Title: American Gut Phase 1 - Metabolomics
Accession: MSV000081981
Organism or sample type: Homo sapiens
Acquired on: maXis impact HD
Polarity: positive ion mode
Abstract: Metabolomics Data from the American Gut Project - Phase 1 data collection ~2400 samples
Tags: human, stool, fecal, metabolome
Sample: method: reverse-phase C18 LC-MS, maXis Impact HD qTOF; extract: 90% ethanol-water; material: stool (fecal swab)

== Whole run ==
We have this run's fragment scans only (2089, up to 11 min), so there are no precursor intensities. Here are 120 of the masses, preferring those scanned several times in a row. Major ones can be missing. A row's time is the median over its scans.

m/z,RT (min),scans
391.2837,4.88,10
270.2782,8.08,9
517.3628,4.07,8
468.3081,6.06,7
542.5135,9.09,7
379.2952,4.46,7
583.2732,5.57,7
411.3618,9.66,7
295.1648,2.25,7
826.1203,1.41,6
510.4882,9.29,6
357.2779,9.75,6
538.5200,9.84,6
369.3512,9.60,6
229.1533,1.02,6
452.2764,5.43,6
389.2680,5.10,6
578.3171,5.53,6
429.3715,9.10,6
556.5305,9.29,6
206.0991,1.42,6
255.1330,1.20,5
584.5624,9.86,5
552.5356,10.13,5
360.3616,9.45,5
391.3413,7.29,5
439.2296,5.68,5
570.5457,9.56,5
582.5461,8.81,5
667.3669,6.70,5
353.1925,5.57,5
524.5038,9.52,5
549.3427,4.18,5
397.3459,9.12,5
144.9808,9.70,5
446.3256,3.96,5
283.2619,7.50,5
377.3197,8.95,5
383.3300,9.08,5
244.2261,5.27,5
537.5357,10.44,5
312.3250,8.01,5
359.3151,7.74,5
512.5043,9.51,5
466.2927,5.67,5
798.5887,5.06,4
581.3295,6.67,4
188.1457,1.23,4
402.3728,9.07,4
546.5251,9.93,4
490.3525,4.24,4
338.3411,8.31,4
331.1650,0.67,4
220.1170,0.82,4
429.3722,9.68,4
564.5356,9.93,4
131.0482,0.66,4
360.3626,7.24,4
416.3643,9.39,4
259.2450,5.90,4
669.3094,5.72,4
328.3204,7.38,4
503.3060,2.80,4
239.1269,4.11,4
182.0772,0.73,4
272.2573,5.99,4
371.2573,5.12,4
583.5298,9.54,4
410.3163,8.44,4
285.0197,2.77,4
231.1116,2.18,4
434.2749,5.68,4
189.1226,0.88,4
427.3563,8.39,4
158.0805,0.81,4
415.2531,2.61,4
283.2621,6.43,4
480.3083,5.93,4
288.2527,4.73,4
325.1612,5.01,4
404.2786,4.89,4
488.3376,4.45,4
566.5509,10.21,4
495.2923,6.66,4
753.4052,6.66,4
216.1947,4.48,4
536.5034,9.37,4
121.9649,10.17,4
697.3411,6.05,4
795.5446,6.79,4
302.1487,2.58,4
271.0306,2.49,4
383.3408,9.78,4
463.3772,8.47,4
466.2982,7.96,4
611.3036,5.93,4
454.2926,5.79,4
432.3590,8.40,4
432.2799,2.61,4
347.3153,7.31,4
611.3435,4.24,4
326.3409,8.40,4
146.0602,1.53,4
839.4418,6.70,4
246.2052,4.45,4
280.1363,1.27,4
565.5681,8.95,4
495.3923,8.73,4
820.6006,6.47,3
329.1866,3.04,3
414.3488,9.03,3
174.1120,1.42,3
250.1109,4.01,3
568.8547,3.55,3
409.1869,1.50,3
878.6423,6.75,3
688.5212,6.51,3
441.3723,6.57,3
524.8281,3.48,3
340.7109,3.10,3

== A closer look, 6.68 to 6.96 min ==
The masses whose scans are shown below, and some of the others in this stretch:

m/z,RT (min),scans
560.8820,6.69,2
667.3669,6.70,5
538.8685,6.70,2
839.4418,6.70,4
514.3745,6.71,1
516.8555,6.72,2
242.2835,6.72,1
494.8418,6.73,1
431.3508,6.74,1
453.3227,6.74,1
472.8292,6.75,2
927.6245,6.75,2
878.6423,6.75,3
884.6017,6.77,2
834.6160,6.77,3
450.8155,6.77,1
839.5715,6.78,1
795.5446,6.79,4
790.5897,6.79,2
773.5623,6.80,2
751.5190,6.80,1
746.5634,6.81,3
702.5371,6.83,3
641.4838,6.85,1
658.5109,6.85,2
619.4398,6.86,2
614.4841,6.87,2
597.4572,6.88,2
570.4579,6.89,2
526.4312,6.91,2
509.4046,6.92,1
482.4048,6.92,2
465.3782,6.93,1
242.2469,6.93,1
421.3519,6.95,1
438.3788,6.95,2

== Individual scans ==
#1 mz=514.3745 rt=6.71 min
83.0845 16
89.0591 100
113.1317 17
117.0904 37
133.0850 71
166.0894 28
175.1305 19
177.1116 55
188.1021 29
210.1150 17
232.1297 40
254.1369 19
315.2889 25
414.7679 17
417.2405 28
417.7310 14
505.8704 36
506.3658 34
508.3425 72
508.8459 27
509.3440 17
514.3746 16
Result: Best ion formula, uncertain: C28H52NO7+. This scan alone may not settle the call. Estimated probability 0.74.
Peaks:
514.3746 C28H52NO7+ precursor
315.2889 C19H39O3+
254.1369 C13H20NO4+
175.1305 C9H19O3+
117.0904 C6H13O2+
113.1317 C8H17+
83.0845 C6H11+

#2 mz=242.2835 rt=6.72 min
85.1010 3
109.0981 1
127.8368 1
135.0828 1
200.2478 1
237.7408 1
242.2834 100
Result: The ion is C16H36N+.

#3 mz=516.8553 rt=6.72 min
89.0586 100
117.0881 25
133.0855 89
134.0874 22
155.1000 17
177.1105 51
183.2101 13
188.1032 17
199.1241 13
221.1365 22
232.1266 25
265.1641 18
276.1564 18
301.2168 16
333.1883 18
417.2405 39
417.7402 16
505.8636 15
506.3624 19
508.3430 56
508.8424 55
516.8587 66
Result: By mass alone: 89.0586 C4H9O2+. Often a marker: 89.0586 (polyethylene glycol unit); isomers are possible.

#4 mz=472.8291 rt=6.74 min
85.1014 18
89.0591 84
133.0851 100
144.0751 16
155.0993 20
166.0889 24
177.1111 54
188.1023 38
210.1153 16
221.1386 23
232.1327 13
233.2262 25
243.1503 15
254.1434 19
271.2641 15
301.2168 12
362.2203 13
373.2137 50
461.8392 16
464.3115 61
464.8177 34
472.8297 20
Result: By mass alone: 144.0751 C5H10N3O2+, 89.0591 C4H9O2+, 85.1014 C6H13+. Often a marker: 89.0591 (polyethylene glycol unit); isomers are possible.

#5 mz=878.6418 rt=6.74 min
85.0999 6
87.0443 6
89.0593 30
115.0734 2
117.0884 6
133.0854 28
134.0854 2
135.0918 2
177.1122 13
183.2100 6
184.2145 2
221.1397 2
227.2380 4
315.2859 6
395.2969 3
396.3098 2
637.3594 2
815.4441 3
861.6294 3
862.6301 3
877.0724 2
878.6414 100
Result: Best ion formula, uncertain: C43H92NO16+. Estimated probability 0.58.
Candidates for C43H88O16 [M+NH4]+, with the chance of each:
CCCCCCCCCCCCCOCCOCCOCCOCCOCCOCCOCCOCCOCCOCCOCCOCCOCCOCCOCCO: 21%
not listed: 79%
Peaks:
878.6414 C43H92NO16+ precursor
637.3594 C27H57O16+
396.3098 C23H42NO4+
395.2969 C20H43O7+
315.2859 C19H39O3+
183.2100 C13H27+
177.1122 C8H17O4+
133.0854 C6H13O3+
115.0734 C6H11O2+
89.0593 C4H9O2+
87.0443 C4H7O2+
85.0999 C6H13+

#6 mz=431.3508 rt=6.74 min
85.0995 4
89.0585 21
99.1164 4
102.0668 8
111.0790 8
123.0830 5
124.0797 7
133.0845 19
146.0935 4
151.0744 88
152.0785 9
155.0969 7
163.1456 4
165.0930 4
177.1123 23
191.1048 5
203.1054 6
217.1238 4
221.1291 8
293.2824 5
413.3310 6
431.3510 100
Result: Best ion formula, uncertain: C28H47O3+. Estimated probability 0.82.
Peaks:
431.3510 C28H47O3+ precursor
293.2824 C20H37O+
203.1054 C13H15O2+
191.1048 C12H15O2+
151.0744 C9H11O2+
111.0790 C7H11O+
99.1164 C7H15+
85.0995 C6H13+

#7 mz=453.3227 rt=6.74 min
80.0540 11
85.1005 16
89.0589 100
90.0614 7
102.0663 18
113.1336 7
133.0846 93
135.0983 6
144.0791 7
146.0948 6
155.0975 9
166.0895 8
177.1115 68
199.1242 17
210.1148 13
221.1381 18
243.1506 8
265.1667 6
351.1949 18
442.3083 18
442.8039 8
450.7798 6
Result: Best ion formula, uncertain: C26H45O6+. Estimated probability 0.76.
Peaks:
85.1005 C6H13+

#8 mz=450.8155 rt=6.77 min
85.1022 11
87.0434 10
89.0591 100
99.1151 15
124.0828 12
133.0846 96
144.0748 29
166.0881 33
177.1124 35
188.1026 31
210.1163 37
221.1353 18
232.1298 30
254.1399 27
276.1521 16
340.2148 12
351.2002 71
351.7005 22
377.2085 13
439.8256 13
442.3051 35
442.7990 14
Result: By mass alone: 144.0748 C5H10N3O2+, 99.1151 C7H15+, 89.0591 C4H9O2+, 87.0434 C4H7O2+. Often a marker: 89.0591 (polyethylene glycol unit); isomers are possible.

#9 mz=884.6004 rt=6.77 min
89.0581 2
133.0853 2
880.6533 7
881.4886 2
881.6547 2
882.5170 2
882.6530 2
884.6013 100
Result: Best ion formula, uncertain: C50H82N3O10+. This ion alone may not settle the call.

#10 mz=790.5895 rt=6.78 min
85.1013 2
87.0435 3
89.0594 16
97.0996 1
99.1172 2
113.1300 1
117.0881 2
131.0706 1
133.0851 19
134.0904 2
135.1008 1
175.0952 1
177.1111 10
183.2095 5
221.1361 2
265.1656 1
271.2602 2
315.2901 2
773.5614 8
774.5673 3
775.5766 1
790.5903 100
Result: Ion C39H84NO14+, likely [M+NH4]+ of C39H80O14; structure open. Estimated probability 0.91.
Candidates for C39H80O14 [M+NH4]+, with the chance of each:
CCCCCCCCCCCCCOCCOCCOCCOCCOCCOCCOCCOCCOCCOCCOCCOCCOCCO: 37%
CC(C)CCCCCCCCCCOCCOCCOCCOCCOCCOCCOCCOCCOCCOCCOCCOCCOCCO: 6%
not listed: 57%
Peaks:
790.5903 C39H84NO14+ precursor
773.5614 C39H81O14+ loss of NH3
271.2602 C17H35O2+
221.1361 C10H21O5+
183.2095 C13H27+
177.1111 C8H17O4+
175.0952 C8H15O4+
135.1008 C6H15O3+
133.0851 C6H13O3+
131.0706 C6H11O3+
99.1172 C7H15+
97.0996 C7H13+
89.0594 C4H9O2+
87.0435 C4H7O2+
85.1013 C6H13+

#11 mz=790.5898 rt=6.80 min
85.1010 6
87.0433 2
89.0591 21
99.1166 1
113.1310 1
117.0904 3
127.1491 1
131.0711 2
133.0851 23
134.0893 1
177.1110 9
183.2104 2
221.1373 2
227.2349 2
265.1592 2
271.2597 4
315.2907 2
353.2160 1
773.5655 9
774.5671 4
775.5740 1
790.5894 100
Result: Ion C39H84NO14+, likely [M+NH4]+ of C39H80O14; structure open. Estimated probability 0.91. Class: Organooxygen compounds.
Candidates for C39H80O14 [M+NH4]+, with the chance of each:
CCCCCCCCCCCCCOCCOCCOCCOCCOCCOCCOCCOCCOCCOCCOCCOCCOCCO: 37%
CC(C)CCCCCCCCCCOCCOCCOCCOCCOCCOCCOCCOCCOCCOCCOCCOCCOCCO: 6%
not listed: 57%
Peaks:
790.5894 C39H84NO14+ precursor
353.2160 C16H33O8+
271.2597 C17H35O2+
265.1592 C19H21O+
227.2349 C15H31O+
221.1373 C10H21O5+
183.2104 C13H27+
177.1110 C8H17O4+
133.0851 C6H13O3+
117.0904 C6H13O2+
113.1310 C8H17+
99.1166 C7H15+
89.0591 C4H9O2+
87.0433 C4H7O2+
85.1010 C6H13+

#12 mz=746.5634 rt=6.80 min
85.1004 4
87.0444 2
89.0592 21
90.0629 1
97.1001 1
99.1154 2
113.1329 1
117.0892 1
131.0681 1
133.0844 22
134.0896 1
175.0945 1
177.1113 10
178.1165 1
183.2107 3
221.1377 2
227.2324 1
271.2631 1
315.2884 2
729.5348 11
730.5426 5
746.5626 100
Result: Ion C37H80NO13+, likely [M+NH4]+ of C37H76O13; structure open. Estimated probability 0.96. Class: Organooxygen compounds.
Candidates for C37H76O13 [M+NH4]+, with the chance of each:
CCCCCCCCCCCCCOCCOCCOCCOCCOCCOCCOCCOCCOCCOCCOCCOCCO: 34%
CC(C)CCCCCCCCCCOCCOCCOCCOCCOCCOCCOCCOCCOCCOCCOCCOCCO: 6%
not listed: 60%
Peaks:
746.5626 C37H80NO13+ precursor
729.5348 C37H77O13+ loss of NH3
315.2884 C19H39O3+
271.2631 C17H35O2+
221.1377 C10H21O5+
183.2107 C13H27+
177.1113 C8H17O4+
175.0945 C8H15O4+
133.0844 C6H13O3+
117.0892 C6H13O2+
113.1329 C8H17+
99.1154 C7H15+
97.1001 C7H13+
89.0592 C4H9O2+
87.0444 C4H7O2+
85.1004 C6H13+

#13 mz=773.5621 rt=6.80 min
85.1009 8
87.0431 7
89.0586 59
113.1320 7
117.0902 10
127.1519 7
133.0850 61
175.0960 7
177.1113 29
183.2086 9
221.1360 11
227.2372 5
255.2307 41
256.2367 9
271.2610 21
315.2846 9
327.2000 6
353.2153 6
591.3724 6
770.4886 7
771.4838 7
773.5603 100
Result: Appears at about the same time as scan 10, and the two masses fit one molecule, C39H80O14, as [M+NH4]+ there and [M+H]+ here. So this ion is probably C39H81O14+.
Candidates for C39H80O14 [M+H]+, with the chance of each:
CCCCCCCCCCCCCOCCOCCOCCOCCOCCOCCOCCOCCOCCOCCOCCOCCOCCO: 38%
not listed: 62%
Peaks:
773.5603 C39H81O14+ precursor
353.2153 C16H33O8+
327.2000 C14H31O8+
271.2610 C17H35O2+
255.2307 C16H31O2+
227.2372 C15H31O+
221.1360 C10H21O5+
183.2086 C13H27+
177.1113 C8H17O4+
175.0960 C8H15O4+
133.0850 C6H13O3+
117.0902 C6H13O2+
113.1320 C8H17+
89.0586 C4H9O2+
87.0431 C4H7O2+
85.1009 C6H13+

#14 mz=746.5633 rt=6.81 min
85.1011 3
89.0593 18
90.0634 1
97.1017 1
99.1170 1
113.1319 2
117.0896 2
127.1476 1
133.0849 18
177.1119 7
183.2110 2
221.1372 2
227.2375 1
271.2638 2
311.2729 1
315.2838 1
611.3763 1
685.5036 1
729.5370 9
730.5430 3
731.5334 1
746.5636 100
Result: Ion C37H80NO13+, likely [M+NH4]+ of C37H76O13; structure open. Estimated probability 0.95.
Candidates for C37H76O13 [M+NH4]+, with the chance of each:
CCCCCCCCCCCCCOCCOCCOCCOCCOCCOCCOCCOCCOCCOCCOCCOCCO: 34%
CC(C)CCCCCCCCCCOCCOCCOCCOCCOCCOCCOCCOCCOCCOCCOCCOCCO: 6%
not listed: 60%
Peaks:
746.5636 C37H80NO13+ precursor
729.5370 C37H77O13+ loss of NH3
685.5036 C35H73O12+ loss of C2H7NO
311.2729 C23H35+
271.2638 C17H35O2+
221.1372 C10H21O5+
183.2110 C13H27+
177.1119 C8H17O4+
133.0849 C6H13O3+
127.1476 C9H19+
117.0896 C6H13O2+
113.1319 C8H17+
99.1170 C7H15+
97.1017 C7H13+
89.0593 C4H9O2+
85.1011 C6H13+

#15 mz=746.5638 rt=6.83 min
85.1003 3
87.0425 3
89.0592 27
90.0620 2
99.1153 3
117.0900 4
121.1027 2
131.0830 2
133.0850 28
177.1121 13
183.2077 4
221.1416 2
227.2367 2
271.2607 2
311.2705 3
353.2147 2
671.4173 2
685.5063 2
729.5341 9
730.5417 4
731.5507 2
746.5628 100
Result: Ion C37H80NO13+, likely [M+NH4]+ of C37H76O13; structure open. Estimated probability 0.93.
Candidates for C37H76O13 [M+NH4]+, with the chance of each:
CCCCCCCCCCCCCOCCOCCOCCOCCOCCOCCOCCOCCOCCOCCOCCOCCO: 34%
CC(C)CCCCCCCCCCOCCOCCOCCOCCOCCOCCOCCOCCOCCOCCOCCOCCO: 6%
not listed: 60%
Peaks:
746.5628 C37H80NO13+ precursor
729.5341 C37H77O13+ loss of NH3
685.5063 C35H73O12+ loss of C2H7NO
353.2147 C16H33O8+
311.2705 C23H35+
271.2607 C17H35O2+
227.2367 C15H31O+
177.1121 C8H17O4+
133.0850 C6H13O3+
117.0900 C6H13O2+
99.1153 C7H15+
89.0592 C4H9O2+
87.0425 C4H7O2+
85.1003 C6H13+

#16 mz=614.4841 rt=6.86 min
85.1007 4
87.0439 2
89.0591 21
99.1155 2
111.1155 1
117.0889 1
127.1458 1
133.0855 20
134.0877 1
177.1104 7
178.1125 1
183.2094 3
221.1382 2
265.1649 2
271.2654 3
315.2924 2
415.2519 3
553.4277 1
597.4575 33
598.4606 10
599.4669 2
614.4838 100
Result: [M+NH4]+ of C31H64O10; a weak lead is CCCCCCCCCCCCCOCCOCCOCCOCCOCCOCCOCCOCCOCCO or something close to it. Estimated probability 0.51.
Candidates for C31H64O10 [M+NH4]+, with the chance of each:
CCCCCCCCCCCCCOCCOCCOCCOCCOCCOCCOCCOCCOCCO: 37%
CC(C)CCCCCCCCCCOCCOCCOCCOCCOCCOCCOCCOCCOCCO: 6%
CCCCCCCCCCC(C)COCCOCCOCCOCCOCCOCCOCCOCCOCCO: 4%
not listed: 53%
Peaks:
614.4838 C31H68NO10+ precursor
597.4575 C31H65O10+ loss of NH3
415.2519 C18H39O10+
221.1382 C10H21O5+
183.2094 C13H27+
177.1104 C8H17O4+
133.0855 C6H13O3+
99.1155 C7H15+
89.0591 C4H9O2+
87.0439 C4H7O2+
85.1007 C6H13+

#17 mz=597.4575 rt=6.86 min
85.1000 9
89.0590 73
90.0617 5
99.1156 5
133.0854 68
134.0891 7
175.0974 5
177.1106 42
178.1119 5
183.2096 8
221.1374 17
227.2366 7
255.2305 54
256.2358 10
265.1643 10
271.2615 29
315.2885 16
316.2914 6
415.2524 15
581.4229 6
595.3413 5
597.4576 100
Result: Elutes with scan 16, and together they fit one molecule, C31H64O10, as [M+NH4]+ there and [M+H]+ here. The ion is then C31H65O10+.
Candidates for C31H64O10 [M+H]+, with the chance of each:
CCCCCCCCCCCCCOCCOCCOCCOCCOCCOCCOCCOCCOCCO: 32%
CC(C)CCCCCCCCCCOCCOCCOCCOCCOCCOCCOCCOCCOCCO: 5%
CCCCCCCCCCC(C)COCCOCCOCCOCCOCCOCCOCCOCCOCCO: 4%
not listed: 59%
Peaks:
597.4576 C31H65O10+ precursor
581.4229 C30H61O10+ loss of CH4
415.2524 C18H39O10+
315.2885 C19H39O3+
271.2615 C17H35O2+
265.1643 C12H25O6+
255.2305 C16H31O2+
227.2366 C15H31O+
221.1374 C10H21O5+
183.2096 C13H27+
177.1106 C8H17O4+
133.0854 C6H13O3+
99.1156 C7H15+
89.0590 C4H9O2+
85.1000 C6H13+

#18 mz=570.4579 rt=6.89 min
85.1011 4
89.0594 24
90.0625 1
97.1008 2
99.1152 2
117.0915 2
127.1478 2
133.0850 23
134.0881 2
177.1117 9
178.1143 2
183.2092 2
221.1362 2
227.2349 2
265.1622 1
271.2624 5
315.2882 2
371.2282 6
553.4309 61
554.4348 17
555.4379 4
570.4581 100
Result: Ion C29H64NO9+, likely [M+NH4]+ of C29H60O9; structure open. Estimated probability 0.97. Class: Organooxygen compounds.
Candidates for C29H60O9 [M+NH4]+, with the chance of each:
CCCCCCCCCCCCCOCCOCCOCCOCCOCCOCCOCCOCCO: 33%
CC(C)CCCCCCCCCCOCCOCCOCCOCCOCCOCCOCCOCCO: 7%
not listed: 60%
Peaks:
570.4581 C29H64NO9+ precursor
553.4309 C29H61O9+ loss of NH3
371.2282 C16H35O9+
271.2624 C17H35O2+
177.1117 C8H17O4+
133.0850 C6H13O3+
89.0594 C4H9O2+
85.1011 C6H13+

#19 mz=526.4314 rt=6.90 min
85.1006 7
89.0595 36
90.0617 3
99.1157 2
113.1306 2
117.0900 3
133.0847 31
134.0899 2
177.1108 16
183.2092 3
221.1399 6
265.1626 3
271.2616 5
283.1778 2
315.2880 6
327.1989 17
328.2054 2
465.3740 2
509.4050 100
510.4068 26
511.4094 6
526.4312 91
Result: Ion C27H60NO8+, likely [M+NH4]+ of C27H56O8; structure open. Estimated probability 0.92. Class: Organooxygen compounds.
Candidates for C27H56O8 [M+NH4]+, with the chance of each:
CCCCCCCCCCCCCOCCOCCOCCOCCOCCOCCOCCO: 23%
CC(C)CCCCCCCCCCOCCOCCOCCOCCOCCOCCOCCO: 16%
not listed: 61%
Peaks:
526.4312 C27H60NO8+ precursor
509.4050 C27H57O8+ loss of NH3
327.1989 C14H31O8+
271.2616 C17H35O2+
85.1006 C6H13+

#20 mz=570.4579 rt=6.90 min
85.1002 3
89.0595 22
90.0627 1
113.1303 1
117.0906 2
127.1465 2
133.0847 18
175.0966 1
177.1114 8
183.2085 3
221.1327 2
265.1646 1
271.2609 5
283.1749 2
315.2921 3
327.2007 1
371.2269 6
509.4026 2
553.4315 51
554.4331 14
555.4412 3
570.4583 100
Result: Ion C29H64NO9+, likely [M+NH4]+ of C29H60O9; structure open. Estimated probability 0.96. Class: Organooxygen compounds.
Candidates for C29H60O9 [M+NH4]+, with the chance of each:
CCCCCCCCCCCCCOCCOCCOCCOCCOCCOCCOCCOCCO: 33%
CC(C)CCCCCCCCCCOCCOCCOCCOCCOCCOCCOCCOCCO: 7%
not listed: 60%
Peaks:
570.4583 C29H64NO9+ precursor
553.4315 C29H61O9+ loss of NH3
371.2269 C16H35O9+
271.2609 C17H35O2+
183.2085 C13H27+
177.1114 C8H17O4+
133.0847 C6H13O3+
89.0595 C4H9O2+
85.1002 C6H13+

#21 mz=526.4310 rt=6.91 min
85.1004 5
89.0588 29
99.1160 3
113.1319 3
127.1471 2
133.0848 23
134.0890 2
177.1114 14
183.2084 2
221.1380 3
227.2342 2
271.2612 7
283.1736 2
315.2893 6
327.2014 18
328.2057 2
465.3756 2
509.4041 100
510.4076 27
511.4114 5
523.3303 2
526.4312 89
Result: Ion C27H60NO8+, likely [M+NH4]+ of C27H56O8; structure open. Estimated probability 0.92.
Candidates for C27H56O8 [M+NH4]+, with the chance of each:
CCCCCCCCCCCCCOCCOCCOCCOCCOCCOCCOCCO: 23%
CC(C)CCCCCCCCCCOCCOCCOCCOCCOCCOCCOCCO: 16%
not listed: 61%
Peaks:
526.4312 C27H60NO8+ precursor
509.4041 C27H57O8+ loss of NH3
327.2014 C14H31O8+
271.2612 C17H35O2+
85.1004 C6H13+

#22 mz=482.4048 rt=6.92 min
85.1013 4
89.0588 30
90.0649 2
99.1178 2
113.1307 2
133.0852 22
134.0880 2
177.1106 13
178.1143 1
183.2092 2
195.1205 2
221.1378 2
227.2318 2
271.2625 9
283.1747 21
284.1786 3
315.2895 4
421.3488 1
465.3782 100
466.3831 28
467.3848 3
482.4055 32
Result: Ion C25H56NO7+, likely [M+NH4]+ of C25H52O7; structure open. Estimated probability 0.90. Class: Organooxygen compounds.
Candidates for C25H52O7 [M+NH4]+, with the chance of each:
CCCCCCCCCCCCCOCCOCCOCCOCCOCCOCCO: 33%
CC(C)CCCCCCCCCCOCCOCCOCCOCCOCCOCCO: 15%
not listed: 52%
Peaks:
482.4055 C25H56NO7+ precursor
465.3782 C25H53O7+ loss of NH3
283.1747 C12H27O7+
85.1013 C6H13+

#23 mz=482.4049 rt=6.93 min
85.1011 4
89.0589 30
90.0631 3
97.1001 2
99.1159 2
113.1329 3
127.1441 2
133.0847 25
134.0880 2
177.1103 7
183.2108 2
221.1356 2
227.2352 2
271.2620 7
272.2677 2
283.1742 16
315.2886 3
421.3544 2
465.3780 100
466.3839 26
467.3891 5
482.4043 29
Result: Ion C25H56NO7+, likely [M+NH4]+ of C25H52O7; structure open. Estimated probability 0.90.
Candidates for C25H52O7 [M+NH4]+, with the chance of each:
CCCCCCCCCCCCCOCCOCCOCCOCCOCCOCCO: 33%
CC(C)CCCCCCCCCCOCCOCCOCCOCCOCCOCCO: 15%
not listed: 52%
Peaks:
482.4043 C25H56NO7+ precursor
465.3780 C25H53O7+ loss of NH3
283.1742 C12H27O7+
85.1011 C6H13+

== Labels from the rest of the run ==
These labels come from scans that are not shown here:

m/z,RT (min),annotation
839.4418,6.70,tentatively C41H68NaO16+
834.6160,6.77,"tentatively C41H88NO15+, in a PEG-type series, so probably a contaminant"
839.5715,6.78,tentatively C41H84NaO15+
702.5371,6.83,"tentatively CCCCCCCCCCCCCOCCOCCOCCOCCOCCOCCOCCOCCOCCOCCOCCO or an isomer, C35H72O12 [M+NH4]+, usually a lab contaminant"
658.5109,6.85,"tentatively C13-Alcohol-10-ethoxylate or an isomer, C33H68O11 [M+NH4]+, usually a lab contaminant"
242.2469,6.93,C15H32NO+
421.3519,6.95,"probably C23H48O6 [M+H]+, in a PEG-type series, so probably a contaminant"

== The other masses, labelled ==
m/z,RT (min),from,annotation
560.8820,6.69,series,"probably a PEG-type polymer or detergent, one of a series 44.026 Da apart in neutral mass"
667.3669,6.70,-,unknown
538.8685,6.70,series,"probably a PEG-type polymer or detergent, one of a series 44.026 Da apart in neutral mass"
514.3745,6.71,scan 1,tentatively C28H52NO7+
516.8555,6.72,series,"probably a PEG-type polymer or detergent, one of a series 44.026 Da apart in neutral mass"
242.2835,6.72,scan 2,probably C16H36N+
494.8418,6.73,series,"probably a PEG-type polymer or detergent, one of a series 44.026 Da apart in neutral mass"
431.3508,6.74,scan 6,tentatively C28H47O3+
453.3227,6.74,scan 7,tentatively C26H45O6+
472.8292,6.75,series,"probably a PEG-type polymer or detergent, one of a series 44.026 Da apart in neutral mass"
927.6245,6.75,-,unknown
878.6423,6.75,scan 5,"tentatively C43H92NO16+, in a PEG-type series, so probably a contaminant"
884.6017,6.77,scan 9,tentatively C50H82N3O10+
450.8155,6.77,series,"probably a PEG-type polymer or detergent, one of a series 44.026 Da apart in neutral mass"
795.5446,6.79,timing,probably [M+Na]+ of the molecule that gives 773.5623 (C39H80O14)
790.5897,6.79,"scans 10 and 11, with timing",probably [M+NH4]+ of the molecule that gives 773.5623 (C39H80O14)
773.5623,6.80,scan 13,probably C39H80O14 [M+H]+
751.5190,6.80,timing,"probably [M+Na]+ of the molecule that gives 746.5634 (C37H76O13), in a PEG-type series, so probably a contaminant"
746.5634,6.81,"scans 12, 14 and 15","probably C37H76O13 [M+NH4]+, in a PEG-type series, so probably a contaminant"
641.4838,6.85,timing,"probably [M+H]+ of the molecule that gives 658.5109 (tentatively C13-Alcohol-10-ethoxylate or an isomer), usually a lab contaminant"
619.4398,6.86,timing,"probably [M+Na]+ of the molecule that gives 614.4841 (tentatively CCCCCCCCCCCCCOCCOCCOCCOCCOCCOCCOCCOCCOCCO or an isomer), usually a lab contaminant"
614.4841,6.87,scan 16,"tentatively CCCCCCCCCCCCCOCCOCCOCCOCCOCCOCCOCCOCCOCCO or an isomer, C31H64O10 [M+NH4]+, usually a lab contaminant"
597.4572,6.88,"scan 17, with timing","probably [M+H]+ of the molecule that gives 614.4841 (tentatively CCCCCCCCCCCCCOCCOCCOCCOCCOCCOCCOCCOCCOCCO or an isomer), usually a lab contaminant"
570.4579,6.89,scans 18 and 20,"probably C29H60O9 [M+NH4]+, in a PEG-type series, so probably a contaminant"
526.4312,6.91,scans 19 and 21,"probably C27H56O8 [M+NH4]+, in a PEG-type series, so probably a contaminant"
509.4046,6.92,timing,"probably [M+H]+ of the molecule that gives 526.4312 (C27H56O8), in a PEG-type series, so probably a contaminant"
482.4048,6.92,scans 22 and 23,"probably C25H52O7 [M+NH4]+, in a PEG-type series, so probably a contaminant"
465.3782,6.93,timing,"probably [M+H]+ of the molecule that gives 482.4048 (C25H52O7), in a PEG-type series, so probably a contaminant"
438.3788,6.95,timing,"probably [M+NH4]+ of the molecule that gives 421.3519 (C23H48O6), in a PEG-type series, so probably a contaminant"

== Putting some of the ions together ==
- At 6.80 min, 3 masses probably come from one molecule, C39H80O14: 773.5623 [M+H]+, 795.5446 [M+Na]+ and 790.5897 [M+NH4]+.
- At 6.81 min, 2 masses probably come from one molecule, C37H76O13, in a PEG-type series, so probably a contaminant: 746.5634 [M+NH4]+ and 751.5190 [M+Na]+.
- At 6.85 min, 2 masses probably come from one molecule, tentatively C13-Alcohol-10-ethoxylate or an isomer (C33H68O11), usually a lab contaminant: 658.5109 [M+NH4]+ and 641.4838 [M+H]+.
- At 6.87 min, 3 masses probably come from one molecule, tentatively CCCCCCCCCCCCCOCCOCCOCCOCCOCCOCCOCCOCCOCCO or an isomer (C31H64O10), usually a lab contaminant: 614.4841 [M+NH4]+, 597.4572 [M+H]+ and 619.4398 [M+Na]+.
- At 6.91 min, 2 masses probably come from one molecule, C27H56O8, in a PEG-type series, so probably a contaminant: 526.4312 [M+NH4]+ and 509.4046 [M+H]+.
- At 6.92 min, 2 masses probably come from one molecule, C25H52O7, in a PEG-type series, so probably a contaminant: 482.4048 [M+NH4]+ and 465.3782 [M+H]+.
- At 6.95 min, 2 masses probably come from one molecule, C23H48O6, in a PEG-type series, so probably a contaminant: 421.3519 [M+H]+ and 438.3788 [M+NH4]+.